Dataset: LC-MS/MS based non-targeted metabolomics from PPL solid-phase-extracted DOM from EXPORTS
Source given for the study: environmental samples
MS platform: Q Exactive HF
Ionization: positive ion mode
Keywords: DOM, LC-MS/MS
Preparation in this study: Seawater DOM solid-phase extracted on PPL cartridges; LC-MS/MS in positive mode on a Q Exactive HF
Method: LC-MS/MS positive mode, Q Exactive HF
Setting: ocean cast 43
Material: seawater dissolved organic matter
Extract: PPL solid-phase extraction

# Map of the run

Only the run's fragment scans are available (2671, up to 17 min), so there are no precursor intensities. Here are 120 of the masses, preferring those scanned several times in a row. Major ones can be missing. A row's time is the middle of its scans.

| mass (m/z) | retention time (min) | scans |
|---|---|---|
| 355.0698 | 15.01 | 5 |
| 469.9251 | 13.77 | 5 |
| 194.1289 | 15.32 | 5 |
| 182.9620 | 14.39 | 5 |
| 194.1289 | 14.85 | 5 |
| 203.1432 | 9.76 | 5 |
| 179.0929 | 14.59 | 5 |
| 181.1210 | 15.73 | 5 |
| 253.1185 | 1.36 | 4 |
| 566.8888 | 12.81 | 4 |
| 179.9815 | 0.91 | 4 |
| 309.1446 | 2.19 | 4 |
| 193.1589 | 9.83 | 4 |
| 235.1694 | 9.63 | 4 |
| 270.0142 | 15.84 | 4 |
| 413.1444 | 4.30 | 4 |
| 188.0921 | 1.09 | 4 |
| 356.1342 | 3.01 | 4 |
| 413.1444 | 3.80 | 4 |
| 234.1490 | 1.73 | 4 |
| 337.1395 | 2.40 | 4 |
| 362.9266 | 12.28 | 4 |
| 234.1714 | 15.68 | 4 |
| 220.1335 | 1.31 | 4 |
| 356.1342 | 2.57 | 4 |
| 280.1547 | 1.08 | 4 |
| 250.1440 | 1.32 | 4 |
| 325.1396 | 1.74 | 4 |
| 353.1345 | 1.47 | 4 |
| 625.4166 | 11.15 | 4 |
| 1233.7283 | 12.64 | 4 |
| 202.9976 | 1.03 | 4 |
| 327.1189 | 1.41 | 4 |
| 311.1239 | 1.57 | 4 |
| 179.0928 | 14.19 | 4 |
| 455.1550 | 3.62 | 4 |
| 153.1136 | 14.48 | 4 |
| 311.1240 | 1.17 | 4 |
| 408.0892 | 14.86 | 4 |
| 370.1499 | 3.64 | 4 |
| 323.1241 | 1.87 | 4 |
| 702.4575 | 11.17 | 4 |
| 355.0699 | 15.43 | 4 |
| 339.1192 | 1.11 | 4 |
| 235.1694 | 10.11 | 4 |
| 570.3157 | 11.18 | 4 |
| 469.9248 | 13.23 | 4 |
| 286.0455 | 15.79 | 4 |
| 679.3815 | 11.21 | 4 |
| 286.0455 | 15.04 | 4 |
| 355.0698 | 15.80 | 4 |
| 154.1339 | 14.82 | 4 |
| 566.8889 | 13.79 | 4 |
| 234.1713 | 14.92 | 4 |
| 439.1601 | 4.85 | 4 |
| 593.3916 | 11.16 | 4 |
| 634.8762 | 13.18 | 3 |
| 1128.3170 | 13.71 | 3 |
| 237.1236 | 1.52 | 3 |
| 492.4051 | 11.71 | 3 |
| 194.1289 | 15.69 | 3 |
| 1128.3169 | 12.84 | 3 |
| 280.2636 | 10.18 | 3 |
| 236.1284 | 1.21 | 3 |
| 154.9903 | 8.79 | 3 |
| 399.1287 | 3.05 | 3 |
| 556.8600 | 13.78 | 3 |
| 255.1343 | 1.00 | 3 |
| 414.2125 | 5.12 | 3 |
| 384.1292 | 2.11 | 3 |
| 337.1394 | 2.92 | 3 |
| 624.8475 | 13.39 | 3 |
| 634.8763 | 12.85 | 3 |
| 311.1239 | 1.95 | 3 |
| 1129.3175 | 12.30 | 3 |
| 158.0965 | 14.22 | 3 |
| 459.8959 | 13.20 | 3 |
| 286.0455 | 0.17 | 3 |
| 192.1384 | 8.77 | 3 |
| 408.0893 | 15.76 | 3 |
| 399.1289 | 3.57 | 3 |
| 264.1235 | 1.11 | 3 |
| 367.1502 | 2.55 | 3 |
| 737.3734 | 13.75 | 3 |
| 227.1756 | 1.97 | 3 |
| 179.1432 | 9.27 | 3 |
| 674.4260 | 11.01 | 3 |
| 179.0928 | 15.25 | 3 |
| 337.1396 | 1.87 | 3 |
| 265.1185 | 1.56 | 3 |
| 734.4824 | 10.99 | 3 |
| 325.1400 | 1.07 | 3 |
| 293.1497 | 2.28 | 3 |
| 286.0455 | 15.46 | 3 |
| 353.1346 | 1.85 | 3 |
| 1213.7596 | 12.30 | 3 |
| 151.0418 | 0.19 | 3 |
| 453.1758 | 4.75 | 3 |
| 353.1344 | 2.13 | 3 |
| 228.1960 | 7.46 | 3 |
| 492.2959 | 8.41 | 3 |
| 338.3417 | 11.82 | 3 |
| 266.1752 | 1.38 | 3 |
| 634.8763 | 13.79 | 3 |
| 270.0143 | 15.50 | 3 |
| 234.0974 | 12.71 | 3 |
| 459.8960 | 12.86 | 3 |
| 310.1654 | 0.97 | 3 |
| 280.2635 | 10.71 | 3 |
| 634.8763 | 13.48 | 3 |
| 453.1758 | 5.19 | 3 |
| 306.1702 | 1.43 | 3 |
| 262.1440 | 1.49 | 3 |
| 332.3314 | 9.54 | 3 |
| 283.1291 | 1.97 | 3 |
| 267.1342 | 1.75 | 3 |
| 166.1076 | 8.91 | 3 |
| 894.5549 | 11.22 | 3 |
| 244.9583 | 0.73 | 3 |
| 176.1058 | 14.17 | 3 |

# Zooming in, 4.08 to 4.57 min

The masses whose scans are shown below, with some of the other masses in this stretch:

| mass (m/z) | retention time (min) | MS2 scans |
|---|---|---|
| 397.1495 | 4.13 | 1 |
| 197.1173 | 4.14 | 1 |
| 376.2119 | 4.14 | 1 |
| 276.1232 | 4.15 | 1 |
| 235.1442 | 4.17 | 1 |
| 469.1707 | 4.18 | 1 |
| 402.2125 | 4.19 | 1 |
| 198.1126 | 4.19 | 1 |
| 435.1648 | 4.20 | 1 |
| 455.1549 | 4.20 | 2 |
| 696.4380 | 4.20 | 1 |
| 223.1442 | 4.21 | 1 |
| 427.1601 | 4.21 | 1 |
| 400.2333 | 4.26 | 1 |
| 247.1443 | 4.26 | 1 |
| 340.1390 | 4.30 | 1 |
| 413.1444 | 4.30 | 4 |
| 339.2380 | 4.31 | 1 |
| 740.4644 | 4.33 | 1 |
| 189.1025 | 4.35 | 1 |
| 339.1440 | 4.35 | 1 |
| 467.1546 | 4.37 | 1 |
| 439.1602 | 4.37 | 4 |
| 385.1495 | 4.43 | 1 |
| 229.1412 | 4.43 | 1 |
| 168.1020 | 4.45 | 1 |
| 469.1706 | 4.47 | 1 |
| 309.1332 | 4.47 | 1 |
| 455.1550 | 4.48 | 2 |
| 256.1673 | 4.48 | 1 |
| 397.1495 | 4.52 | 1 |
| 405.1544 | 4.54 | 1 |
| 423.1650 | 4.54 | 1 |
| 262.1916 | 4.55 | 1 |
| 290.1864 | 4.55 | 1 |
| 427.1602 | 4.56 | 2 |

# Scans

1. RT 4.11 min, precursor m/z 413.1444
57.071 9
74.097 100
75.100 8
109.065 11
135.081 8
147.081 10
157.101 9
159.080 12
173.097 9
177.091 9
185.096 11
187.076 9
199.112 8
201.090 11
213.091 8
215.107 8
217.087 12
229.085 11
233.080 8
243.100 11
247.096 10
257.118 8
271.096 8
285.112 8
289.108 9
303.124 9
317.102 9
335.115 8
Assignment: Ion C19H25O10+, likely [M+H]+ of C19H24O10; structure open. Much of the strong signal is not assigned to this ion.

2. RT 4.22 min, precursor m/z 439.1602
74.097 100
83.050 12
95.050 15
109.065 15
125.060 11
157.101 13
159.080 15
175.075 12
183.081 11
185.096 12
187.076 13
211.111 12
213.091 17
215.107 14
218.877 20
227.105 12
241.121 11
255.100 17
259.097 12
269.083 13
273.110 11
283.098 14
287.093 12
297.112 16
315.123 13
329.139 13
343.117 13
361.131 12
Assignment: Best ion formula, uncertain: C21H27O10+.

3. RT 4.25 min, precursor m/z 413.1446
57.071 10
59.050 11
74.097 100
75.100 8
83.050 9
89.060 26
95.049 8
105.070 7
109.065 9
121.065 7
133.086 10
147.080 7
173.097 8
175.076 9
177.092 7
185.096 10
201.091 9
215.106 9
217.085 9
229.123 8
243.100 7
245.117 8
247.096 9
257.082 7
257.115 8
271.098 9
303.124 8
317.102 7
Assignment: Ion C19H25O10+, likely [M+H]+ of C19H24O10; structure open. Much of the strong signal is not assigned to this ion.

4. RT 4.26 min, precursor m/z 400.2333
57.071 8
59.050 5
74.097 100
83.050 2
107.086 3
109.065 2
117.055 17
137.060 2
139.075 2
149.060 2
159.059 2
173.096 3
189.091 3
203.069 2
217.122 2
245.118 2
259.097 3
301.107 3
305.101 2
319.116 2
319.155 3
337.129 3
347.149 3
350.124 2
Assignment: Best ion formula, uncertain: C20H34NO7+. Confidence 0.51.
Peak assignments: 57.071 C4H9+ | 59.050 C3H7O+ | 117.055 C5H9O3+

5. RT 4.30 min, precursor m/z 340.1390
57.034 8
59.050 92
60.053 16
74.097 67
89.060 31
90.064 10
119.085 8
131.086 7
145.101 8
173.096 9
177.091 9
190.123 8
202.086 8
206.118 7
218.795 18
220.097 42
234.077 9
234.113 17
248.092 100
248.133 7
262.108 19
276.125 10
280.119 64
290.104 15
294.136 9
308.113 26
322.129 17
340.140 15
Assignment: Ion C16H22NO7+, likely [M+H]+ of C16H21NO7; structure open. Confidence 0.91.
Peak assignments: 57.034 C3H5O+ | 59.050 C3H7O+ | 74.097 C4H12N+ | 89.060 C4H9O2+ | 119.085 C9H11+ | 131.086 C10H11+ | 145.101 C11H13+ | 177.091 C11H13O2+ | 190.123 C12H16NO+ | 202.086 C12H12NO2+ | 206.118 C12H16NO2+ | 220.097 C12H14NO3+ | 234.077 C12H12NO4+ | 234.113 C13H16NO3+ | 248.092 C13H14NO4+ loss of C3H8O3 | 262.108 C14H16NO4+ loss of C2H6O3 | 280.119 C14H18NO5+ loss of C2H4O2 | 290.104 C15H16NO5+ | 294.136 C15H20NO5+ loss of CH2O2 | 322.129 C16H20NO6+ loss of H2O | 340.140 C16H22NO7+ precursor

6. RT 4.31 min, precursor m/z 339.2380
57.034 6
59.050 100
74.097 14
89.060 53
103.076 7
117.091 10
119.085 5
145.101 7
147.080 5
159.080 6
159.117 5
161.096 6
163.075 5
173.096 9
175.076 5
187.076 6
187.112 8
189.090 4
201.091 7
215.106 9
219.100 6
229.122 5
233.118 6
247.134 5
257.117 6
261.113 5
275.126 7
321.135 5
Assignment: Ion C16H35O7+, likely [M+H]+ of C16H34O7; structure open. Confidence 0.93.
Peak assignments: 57.034 C3H5O+ | 59.050 C3H7O+ | 89.060 C4H9O2+ | 103.076 C5H11O2+ | 117.091 C6H13O2+ | 119.085 C9H11+ | 145.101 C11H13+ | 147.080 C10H11O+ | 159.080 C11H11O+ | 159.117 C12H15+ | 161.096 C11H13O+ | 163.075 C10H11O2+ | 173.096 C12H13O+

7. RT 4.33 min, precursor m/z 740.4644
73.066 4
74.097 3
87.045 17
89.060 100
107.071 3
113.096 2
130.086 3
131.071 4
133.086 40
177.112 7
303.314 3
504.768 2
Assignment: [M+NH4]+ of C32H66O17, probably HO-PEG16-OH, OCCOCCOCCOCCOCCOCCOCCOCCOCCOCCOCCOCCOCCOCCOCCOCCO. Confidence 0.84.
Peak assignments: 87.045 C4H7O2+ | 89.060 C4H9O2+ (*CCOCCO) | 133.086 C6H13O3+ (*CCOCCOCCO) | 177.112 C8H17O4+ (*CCOCCOCCOCCO)
Candidates for C32H66O17 [M+NH4]+, with the chance of each: HO-PEG16-OH, OCCOCCOCCOCCOCCOCCOCCOCCOCCOCCOCCOCCOCCOCCOCCOCCO: 84% | other: 16%

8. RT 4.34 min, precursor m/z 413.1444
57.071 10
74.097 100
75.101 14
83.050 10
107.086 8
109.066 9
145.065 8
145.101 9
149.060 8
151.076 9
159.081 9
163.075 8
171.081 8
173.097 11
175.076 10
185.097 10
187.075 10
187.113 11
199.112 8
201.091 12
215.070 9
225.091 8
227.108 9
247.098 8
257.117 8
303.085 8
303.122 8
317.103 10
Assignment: Best ion formula, uncertain: C19H25O10+. Much of the strong signal is not assigned to this ion.

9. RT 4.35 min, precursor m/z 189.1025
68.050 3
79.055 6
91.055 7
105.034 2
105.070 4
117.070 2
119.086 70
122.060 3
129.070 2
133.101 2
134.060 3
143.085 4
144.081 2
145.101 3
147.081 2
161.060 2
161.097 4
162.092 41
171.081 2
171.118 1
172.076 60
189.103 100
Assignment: The ion is C11H13N2O+. Confidence 0.95.
Peak assignments: 68.050 C4H6N+ | 79.055 C6H7+ | 91.055 C7H7+ loss of C4H6N2O | 105.070 C8H9+ loss of C3H4N2O | 119.086 C9H11+ loss of C2H2N2O | 122.060 C7H8NO+ loss of C4H5N | 134.060 C8H8NO+ loss of C3H5N | 162.092 C10H12NO+ loss of HCN | 172.076 C11H10NO+ loss of NH3 | 189.103 C11H13N2O+ precursor

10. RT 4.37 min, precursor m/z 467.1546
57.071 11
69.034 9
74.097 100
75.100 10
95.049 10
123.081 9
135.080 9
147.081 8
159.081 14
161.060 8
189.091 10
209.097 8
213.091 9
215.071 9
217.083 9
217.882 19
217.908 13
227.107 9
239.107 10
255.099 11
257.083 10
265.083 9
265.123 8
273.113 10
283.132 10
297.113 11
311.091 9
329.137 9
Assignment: Low-mass fragments fit 159.081 C11H11O+, 123.081 C8H11O+, 95.049 C6H7O+, 74.097 C4H12N+, 69.034 C4H5O+.

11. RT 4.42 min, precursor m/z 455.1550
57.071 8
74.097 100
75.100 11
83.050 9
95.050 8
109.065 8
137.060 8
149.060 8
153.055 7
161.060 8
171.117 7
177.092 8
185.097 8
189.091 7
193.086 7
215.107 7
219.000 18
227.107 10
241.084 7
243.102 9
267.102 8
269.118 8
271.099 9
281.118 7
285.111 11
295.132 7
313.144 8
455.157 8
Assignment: Low-mass fragments fit 153.055 C8H9O3+, 137.060 C8H9O2+, 109.065 C7H9O+, 95.050 C6H7O+, 83.050 C5H7O+, 74.097 C4H12N+.

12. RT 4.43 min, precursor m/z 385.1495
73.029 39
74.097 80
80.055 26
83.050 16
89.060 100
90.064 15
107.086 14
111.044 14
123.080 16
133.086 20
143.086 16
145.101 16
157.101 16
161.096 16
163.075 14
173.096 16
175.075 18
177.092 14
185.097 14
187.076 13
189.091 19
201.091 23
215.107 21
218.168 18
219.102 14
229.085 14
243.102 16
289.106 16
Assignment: Ion C18H25O9+, likely [M+H]+ of C18H24O9; structure open. Confidence 0.87.
Peak assignments: 73.029 C3H5O2+ | 83.050 C5H7O+ | 89.060 C4H9O2+ | 107.086 C8H11+ | 111.044 C6H7O2+ | 123.080 C8H11O+ | 133.086 C6H13O3+ | 143.086 C11H11+ | 145.101 C11H13+ | 157.101 C12H13+ | 161.096 C11H13O+ | 163.075 C10H11O2+ | 173.096 C12H13O+ | 175.075 C11H11O2+ | 177.092 C11H13O2+ | 185.097 C13H13O+ | 187.076 C12H11O2+ | 189.091 C12H13O2+ | 201.091 C13H13O2+ | 215.107 C14H15O2+ | 219.102 C13H15O3+ | 243.102 C15H15O3+

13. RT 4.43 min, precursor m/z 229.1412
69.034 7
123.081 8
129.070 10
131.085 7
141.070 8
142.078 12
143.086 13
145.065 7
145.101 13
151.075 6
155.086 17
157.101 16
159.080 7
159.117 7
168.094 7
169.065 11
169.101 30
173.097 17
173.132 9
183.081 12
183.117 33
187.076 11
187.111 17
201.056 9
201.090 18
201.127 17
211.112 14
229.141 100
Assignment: The ion is C10H22NaO4+. This ion alone may not settle the call. Much of the strong signal is not assigned to this ion.

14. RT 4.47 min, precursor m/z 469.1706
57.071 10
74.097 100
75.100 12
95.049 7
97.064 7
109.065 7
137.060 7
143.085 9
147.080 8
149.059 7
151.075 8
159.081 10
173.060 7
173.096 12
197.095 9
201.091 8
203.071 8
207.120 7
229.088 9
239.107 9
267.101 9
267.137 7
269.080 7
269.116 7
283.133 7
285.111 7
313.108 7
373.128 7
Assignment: Best ion formula, uncertain: C22H29O11+. This ion alone may not settle the call. Much of the strong signal is not assigned to this ion.

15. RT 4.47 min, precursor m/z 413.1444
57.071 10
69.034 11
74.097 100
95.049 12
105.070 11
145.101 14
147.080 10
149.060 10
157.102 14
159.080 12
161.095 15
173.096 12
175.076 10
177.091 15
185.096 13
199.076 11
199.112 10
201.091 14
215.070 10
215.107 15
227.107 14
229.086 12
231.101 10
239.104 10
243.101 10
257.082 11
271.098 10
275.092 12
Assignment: Best ion formula, uncertain: C19H25O10+. Confidence 0.60.
Peak assignments: 57.071 C4H9+ | 69.034 C4H5O+ | 95.049 C6H7O+ | 105.070 C8H9+ | 145.101 C11H13+ | 147.080 C10H11O+ | 149.060 C9H9O2+ | 157.102 C12H13+ | 173.096 C12H13O+ | 175.076 C11H11O2+ | 177.091 C11H13O2+ | 185.096 C13H13O+ | 199.076 C13H11O2+ | 199.112 C14H15O+ | 201.091 C13H13O2+ | 215.107 C14H15O2+ | 227.107 C15H15O2+ | 229.086 C14H13O3+ | 271.098 C16H15O4+ | 275.092 C15H15O5+
Candidates for C19H24O10 [M+H]+, with the chance of each: CC=CC(OC(C)=O)C(C=CC(=O)OCC1COC(=O)C1OC(C)=O)OC(C)=O: 14% | other: 86%

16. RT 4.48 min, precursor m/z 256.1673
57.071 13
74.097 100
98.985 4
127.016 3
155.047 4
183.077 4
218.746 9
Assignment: Best ion formula, uncertain: C17H22NO+. Confidence 0.67.
Peak assignments: 57.071 C4H9+ | 74.097 C4H12N+

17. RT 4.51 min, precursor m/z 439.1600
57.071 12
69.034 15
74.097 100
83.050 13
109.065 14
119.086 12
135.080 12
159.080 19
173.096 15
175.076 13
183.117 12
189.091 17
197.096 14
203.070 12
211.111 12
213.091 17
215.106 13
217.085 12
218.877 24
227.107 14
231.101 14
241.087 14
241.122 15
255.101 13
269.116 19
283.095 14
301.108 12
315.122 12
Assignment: Best ion formula, uncertain: C21H27O10+.

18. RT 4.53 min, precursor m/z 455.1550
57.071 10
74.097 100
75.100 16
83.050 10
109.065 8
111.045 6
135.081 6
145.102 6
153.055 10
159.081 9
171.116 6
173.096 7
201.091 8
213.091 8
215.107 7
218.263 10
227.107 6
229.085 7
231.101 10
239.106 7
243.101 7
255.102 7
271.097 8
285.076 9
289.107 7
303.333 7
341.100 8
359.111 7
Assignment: Low-mass fragments fit 153.055 C8H9O3+, 145.102 C11H13+, 135.081 C9H11O+, 111.045 C6H7O2+, 109.065 C7H9O+, 83.050 C5H7O+, 74.097 C4H12N+.

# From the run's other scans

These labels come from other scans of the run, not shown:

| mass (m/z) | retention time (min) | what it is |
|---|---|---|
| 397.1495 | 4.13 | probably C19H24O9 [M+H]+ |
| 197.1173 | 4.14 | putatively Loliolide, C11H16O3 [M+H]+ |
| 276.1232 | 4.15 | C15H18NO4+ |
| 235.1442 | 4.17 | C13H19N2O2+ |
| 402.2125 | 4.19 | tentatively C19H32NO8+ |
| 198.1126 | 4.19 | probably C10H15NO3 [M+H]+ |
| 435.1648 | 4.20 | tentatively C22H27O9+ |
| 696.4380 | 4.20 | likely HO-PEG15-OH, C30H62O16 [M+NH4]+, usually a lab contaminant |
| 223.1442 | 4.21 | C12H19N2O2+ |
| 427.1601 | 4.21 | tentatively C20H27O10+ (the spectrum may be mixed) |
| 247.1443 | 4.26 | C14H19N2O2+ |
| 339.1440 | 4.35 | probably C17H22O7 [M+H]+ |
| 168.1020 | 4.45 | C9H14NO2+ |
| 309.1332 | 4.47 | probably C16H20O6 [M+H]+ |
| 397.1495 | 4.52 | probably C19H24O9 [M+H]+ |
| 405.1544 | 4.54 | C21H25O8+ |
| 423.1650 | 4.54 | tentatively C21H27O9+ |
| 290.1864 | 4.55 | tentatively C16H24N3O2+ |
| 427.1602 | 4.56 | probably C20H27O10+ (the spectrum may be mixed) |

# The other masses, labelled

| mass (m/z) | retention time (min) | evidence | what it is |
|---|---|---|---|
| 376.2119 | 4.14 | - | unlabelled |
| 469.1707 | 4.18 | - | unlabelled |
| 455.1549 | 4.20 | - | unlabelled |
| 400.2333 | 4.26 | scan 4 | tentatively C20H34NO7+ |
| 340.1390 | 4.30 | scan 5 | probably C16H21NO7 [M+H]+ |
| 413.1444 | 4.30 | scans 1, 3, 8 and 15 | probably C19H24O10 [M+H]+ (the spectrum may be mixed) |
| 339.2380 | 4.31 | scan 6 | probably C16H34O7 [M+H]+ |
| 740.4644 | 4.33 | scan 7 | likely HO-PEG16-OH, C32H66O17 [M+NH4]+, usually a lab contaminant |
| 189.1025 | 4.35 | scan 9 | C11H13N2O+ |
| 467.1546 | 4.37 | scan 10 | unlabelled |
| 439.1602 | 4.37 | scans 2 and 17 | tentatively C21H27O10+ |
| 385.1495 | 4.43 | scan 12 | probably C18H24O9 [M+H]+ |
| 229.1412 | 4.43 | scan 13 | probably C10H22NaO4+ (the spectrum may be mixed) |
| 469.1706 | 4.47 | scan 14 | tentatively C22H29O11+ (the spectrum may be mixed) |
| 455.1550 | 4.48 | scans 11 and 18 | unlabelled |
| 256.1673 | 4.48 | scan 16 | tentatively C17H22NO+ |
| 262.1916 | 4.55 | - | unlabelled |